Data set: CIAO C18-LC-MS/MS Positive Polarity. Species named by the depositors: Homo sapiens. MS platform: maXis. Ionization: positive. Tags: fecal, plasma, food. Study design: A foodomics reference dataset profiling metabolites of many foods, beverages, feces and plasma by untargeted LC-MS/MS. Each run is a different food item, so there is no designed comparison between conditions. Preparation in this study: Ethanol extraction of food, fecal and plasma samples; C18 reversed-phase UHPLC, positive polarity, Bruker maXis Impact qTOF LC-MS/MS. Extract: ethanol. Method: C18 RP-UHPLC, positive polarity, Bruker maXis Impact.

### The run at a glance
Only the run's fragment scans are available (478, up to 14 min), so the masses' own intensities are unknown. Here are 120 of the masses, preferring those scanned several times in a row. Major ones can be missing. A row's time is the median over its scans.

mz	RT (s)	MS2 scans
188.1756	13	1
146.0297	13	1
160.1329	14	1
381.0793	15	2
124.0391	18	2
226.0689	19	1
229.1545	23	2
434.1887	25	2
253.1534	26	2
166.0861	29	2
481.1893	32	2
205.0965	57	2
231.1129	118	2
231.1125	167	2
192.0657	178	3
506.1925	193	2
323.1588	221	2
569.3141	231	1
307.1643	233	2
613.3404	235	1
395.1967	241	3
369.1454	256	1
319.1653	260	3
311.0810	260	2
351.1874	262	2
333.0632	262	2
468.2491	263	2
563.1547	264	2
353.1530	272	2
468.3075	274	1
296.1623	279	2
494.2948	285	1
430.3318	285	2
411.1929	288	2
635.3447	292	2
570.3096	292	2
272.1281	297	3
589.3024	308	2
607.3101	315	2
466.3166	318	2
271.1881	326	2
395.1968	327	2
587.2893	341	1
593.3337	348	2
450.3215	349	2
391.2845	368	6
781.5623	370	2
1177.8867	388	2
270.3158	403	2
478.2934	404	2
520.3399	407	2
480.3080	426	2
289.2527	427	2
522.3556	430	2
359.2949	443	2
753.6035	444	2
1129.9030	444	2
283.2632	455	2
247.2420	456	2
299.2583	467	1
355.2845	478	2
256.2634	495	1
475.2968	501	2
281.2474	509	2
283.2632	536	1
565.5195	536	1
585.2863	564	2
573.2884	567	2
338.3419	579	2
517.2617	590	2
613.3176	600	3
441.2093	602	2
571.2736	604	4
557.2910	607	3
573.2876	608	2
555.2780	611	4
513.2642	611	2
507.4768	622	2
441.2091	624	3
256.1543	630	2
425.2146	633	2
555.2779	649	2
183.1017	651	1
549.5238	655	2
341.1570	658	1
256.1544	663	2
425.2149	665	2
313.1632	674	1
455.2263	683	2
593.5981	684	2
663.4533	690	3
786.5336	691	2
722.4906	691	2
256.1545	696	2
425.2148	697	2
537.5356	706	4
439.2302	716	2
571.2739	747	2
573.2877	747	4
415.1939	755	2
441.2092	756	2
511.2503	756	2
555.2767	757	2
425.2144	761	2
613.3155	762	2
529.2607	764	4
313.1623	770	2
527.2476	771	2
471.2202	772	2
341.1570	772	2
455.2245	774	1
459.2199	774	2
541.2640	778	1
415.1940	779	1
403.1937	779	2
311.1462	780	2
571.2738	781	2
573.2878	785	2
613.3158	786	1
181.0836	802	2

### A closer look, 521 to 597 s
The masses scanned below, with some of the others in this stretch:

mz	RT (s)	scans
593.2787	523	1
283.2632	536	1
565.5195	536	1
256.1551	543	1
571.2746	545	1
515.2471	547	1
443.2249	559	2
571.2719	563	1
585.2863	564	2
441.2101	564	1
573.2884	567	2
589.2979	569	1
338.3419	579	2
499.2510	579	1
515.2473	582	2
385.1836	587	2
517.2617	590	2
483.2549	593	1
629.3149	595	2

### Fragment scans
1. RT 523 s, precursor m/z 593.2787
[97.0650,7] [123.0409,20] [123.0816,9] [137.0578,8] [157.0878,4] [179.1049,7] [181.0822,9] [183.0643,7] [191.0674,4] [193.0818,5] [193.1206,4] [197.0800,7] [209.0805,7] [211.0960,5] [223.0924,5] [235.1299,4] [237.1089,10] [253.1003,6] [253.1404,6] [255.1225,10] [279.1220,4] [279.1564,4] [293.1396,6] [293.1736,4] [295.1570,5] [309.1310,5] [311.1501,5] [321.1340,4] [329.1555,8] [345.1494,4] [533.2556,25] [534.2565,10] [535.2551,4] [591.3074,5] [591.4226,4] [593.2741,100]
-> Losses from the precursor: C2H4O2 to 533.2556. Fragments with one fitting formula: 97.0650 C6H9O+. Formula: undetermined. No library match.

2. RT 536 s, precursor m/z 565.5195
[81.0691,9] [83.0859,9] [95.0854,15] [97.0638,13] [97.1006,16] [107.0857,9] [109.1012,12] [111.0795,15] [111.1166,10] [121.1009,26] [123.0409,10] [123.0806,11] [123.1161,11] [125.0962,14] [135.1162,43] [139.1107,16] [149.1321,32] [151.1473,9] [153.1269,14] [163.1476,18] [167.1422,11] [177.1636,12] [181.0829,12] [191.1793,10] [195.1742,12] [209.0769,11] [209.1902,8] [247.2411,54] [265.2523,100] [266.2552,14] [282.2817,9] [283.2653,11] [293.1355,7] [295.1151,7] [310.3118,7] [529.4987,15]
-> Fragments: 265.2523 C18H33O+, 247.2411 C18H31+, 135.1162 C10H15+. Composition C36H69O4+; not identified further. Likely class: Fatty Acyls.

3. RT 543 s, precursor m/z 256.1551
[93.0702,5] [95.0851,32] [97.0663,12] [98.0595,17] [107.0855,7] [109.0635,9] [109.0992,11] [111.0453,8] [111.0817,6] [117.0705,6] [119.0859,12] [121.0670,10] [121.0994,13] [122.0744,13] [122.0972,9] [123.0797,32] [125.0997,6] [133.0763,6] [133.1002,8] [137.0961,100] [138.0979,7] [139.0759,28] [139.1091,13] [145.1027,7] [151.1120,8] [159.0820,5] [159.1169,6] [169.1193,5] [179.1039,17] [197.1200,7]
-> Tentative composition C13H22NO4+. This scan alone may not settle the call.

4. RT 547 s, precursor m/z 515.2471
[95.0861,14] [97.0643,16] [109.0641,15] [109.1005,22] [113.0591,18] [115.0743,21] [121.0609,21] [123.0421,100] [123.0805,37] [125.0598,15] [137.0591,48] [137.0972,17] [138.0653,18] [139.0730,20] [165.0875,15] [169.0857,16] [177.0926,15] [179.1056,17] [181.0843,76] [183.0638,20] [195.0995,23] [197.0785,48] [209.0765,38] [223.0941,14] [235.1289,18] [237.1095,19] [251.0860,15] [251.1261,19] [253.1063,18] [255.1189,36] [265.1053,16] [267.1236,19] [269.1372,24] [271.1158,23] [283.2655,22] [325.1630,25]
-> Tentative composition C21H35N6O9+. The call may need more than this one scan.

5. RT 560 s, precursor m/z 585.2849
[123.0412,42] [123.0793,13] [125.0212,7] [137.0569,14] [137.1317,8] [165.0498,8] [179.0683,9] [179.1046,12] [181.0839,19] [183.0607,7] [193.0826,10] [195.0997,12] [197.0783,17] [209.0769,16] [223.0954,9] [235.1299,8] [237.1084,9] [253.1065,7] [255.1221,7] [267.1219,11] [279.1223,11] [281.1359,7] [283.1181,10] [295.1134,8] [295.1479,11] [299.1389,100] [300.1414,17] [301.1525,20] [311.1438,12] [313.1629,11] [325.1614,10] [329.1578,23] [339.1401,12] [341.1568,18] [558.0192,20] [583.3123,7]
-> Fragments with one fitting formula: 137.1317 C10H17+. Formula: undetermined. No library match.

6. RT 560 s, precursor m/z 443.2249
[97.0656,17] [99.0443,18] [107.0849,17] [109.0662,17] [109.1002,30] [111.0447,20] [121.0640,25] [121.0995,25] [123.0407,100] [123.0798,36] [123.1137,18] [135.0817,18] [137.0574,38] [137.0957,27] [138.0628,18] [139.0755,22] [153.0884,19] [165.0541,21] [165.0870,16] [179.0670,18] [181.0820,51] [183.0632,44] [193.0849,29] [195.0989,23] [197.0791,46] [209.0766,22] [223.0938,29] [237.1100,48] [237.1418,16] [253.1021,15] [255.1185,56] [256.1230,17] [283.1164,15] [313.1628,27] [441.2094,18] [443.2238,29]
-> Tentative composition C20H36NaO9+. This scan alone may not settle the call.

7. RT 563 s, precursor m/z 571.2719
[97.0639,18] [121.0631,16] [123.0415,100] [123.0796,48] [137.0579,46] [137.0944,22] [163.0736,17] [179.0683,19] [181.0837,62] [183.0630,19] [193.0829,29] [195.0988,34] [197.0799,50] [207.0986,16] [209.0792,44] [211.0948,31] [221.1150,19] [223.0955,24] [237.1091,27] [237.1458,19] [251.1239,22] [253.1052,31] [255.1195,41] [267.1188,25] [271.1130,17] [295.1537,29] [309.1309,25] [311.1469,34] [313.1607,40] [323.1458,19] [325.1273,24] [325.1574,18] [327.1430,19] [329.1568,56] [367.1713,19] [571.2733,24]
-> Formula: undetermined. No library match.

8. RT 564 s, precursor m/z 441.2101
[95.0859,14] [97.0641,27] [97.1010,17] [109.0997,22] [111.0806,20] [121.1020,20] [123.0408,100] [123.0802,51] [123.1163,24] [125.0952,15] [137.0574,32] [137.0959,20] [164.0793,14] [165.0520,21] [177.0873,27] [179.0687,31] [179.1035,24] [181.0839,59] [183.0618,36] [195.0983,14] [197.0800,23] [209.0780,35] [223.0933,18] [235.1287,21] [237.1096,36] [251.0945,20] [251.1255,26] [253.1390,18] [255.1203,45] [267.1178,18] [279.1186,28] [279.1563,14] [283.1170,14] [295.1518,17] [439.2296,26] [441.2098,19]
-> Losses from the precursor: C6H10O4 to 295.1518, C6H10O5 to 279.1563. Fragments with one fitting formula: 137.0959 C9H13O+, 123.1163 C9H15+, 111.0806 C7H11O+, 97.1010 C7H13+, 95.0859 C7H11+. Formula: undetermined. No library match.

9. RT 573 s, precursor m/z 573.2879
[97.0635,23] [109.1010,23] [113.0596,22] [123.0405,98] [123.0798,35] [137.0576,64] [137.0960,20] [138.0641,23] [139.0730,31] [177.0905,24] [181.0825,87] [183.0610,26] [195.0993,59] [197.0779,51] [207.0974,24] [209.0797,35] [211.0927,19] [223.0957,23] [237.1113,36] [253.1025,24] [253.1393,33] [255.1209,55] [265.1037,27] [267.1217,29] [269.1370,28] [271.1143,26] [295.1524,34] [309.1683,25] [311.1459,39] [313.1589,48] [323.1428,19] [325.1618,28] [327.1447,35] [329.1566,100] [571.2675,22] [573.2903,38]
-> Fragments with one fitting formula: 137.0960 C9H13O+, 113.0596 C6H9O2+, 109.1010 C8H13+. Formula: undetermined. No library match.

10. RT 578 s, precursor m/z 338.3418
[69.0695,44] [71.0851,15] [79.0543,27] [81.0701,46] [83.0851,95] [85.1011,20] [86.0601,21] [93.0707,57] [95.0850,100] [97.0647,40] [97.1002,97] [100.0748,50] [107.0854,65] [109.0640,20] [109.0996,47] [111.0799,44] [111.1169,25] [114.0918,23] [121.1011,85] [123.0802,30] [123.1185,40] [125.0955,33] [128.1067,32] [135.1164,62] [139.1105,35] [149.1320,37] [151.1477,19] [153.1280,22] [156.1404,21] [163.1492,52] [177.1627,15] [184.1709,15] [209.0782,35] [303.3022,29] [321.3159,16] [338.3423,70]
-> Assigned product ions: 135.1164 C10H15+, 107.0854 C8H11+, 100.0748 C5H10NO+, 97.1002 C7H13+, 95.0850 C7H11+, 83.0851 C6H11+. Likely formula C22H43NO ([M+H]+, ion C22H44NO+). Likely class: Fatty Acyls.

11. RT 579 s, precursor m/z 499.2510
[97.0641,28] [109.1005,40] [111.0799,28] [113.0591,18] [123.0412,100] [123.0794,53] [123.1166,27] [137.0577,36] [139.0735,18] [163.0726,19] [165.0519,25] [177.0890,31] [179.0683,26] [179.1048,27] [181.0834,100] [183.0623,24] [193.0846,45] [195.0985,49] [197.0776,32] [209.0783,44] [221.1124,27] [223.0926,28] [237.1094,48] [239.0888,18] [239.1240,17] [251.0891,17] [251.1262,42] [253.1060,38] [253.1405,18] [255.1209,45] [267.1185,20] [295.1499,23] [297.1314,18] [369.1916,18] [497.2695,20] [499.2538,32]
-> Fragments with one fitting formula: 123.1166 C9H15+, 111.0799 C7H11O+, 109.1005 C8H13+. Formula: undetermined. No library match.

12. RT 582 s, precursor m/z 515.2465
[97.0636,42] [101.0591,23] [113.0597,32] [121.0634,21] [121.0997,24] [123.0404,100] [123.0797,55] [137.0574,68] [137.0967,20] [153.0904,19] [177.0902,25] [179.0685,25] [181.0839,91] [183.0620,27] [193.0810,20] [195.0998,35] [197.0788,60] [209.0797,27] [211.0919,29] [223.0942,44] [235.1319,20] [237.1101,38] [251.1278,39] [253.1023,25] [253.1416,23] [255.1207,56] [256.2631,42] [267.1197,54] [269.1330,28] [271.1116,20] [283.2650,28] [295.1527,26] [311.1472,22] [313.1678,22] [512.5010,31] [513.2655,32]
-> Tentative composition C21H35N6O9+. The call may need more than this one scan.

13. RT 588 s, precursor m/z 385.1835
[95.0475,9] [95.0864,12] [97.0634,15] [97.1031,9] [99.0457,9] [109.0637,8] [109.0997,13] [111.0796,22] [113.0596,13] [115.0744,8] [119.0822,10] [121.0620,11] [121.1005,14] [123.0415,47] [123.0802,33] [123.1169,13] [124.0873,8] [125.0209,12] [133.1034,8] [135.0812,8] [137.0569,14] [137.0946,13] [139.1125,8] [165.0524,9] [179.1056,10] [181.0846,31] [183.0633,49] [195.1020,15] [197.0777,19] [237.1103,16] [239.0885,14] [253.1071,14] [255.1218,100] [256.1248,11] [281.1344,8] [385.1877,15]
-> Fragments with one fitting formula: 123.1169 C9H15+, 113.0596 C6H9O2+. Formula: undetermined. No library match.

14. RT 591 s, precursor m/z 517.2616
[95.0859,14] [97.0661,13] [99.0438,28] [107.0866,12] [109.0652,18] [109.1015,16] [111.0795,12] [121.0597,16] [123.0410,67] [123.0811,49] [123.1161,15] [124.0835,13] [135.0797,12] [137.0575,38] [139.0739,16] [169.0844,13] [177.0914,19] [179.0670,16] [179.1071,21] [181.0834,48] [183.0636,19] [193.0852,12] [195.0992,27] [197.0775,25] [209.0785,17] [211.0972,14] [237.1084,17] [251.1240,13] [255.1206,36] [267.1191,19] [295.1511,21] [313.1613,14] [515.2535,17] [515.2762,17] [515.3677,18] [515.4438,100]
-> Fragments with one fitting formula: 123.1161 C9H15+, 109.1015 C8H13+, 109.0652 C7H9O+, 99.0438 C5H7O2+, 95.0859 C7H11+. Formula: undetermined. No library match.

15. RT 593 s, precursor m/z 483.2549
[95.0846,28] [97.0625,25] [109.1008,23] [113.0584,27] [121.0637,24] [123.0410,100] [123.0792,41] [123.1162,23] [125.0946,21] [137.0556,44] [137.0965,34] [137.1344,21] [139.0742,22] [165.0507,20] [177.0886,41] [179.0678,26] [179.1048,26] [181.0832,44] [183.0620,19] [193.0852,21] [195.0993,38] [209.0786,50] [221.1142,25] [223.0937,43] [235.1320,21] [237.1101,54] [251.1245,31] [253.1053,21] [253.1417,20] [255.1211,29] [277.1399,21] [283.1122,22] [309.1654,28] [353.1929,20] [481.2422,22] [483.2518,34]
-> Fragments with one fitting formula: 123.1162 C9H15+, 109.1008 C8H13+. Formula: undetermined. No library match.

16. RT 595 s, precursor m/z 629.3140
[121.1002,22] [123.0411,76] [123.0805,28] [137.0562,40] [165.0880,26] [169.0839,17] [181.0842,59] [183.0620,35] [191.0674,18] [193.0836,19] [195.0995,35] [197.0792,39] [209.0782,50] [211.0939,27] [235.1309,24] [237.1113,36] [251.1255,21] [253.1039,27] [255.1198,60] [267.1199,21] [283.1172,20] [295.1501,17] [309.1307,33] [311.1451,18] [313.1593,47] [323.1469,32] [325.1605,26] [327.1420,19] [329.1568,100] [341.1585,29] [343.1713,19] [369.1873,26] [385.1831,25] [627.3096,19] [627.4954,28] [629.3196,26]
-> Formula: undetermined. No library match.

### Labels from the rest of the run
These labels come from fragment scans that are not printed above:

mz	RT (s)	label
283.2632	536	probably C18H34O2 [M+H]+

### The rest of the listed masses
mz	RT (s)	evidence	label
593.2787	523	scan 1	not assigned
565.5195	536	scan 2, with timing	probably [2M+H]+ of the molecule that gives 283.2632 (C18H34O2)
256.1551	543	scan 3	tentatively C13H22NO4+
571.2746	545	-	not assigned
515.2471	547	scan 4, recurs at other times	tentatively C21H35N6O9+ (perhaps background, or a peak's tail)
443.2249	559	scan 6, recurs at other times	tentatively C20H36NaO9+ (perhaps background, or a peak's tail)
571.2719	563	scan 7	not assigned
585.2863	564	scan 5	not assigned
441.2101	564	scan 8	not assigned
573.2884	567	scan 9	not assigned
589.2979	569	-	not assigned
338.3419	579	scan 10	probably C22H43NO [M+H]+
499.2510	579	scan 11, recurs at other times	not assigned (perhaps background, or a peak's tail)
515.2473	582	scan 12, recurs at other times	tentatively C21H35N6O9+ (perhaps background, or a peak's tail)
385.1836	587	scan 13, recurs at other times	not assigned (perhaps background, or a peak's tail)
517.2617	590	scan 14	not assigned
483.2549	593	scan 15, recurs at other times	not assigned (perhaps background, or a peak's tail)
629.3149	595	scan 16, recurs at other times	not assigned (perhaps background, or a peak's tail)

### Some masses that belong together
- At 536 s, 2 masses probably come from one molecule, C18H34O2: 283.2632 [M+H]+ and 565.5195 [2M+H]+.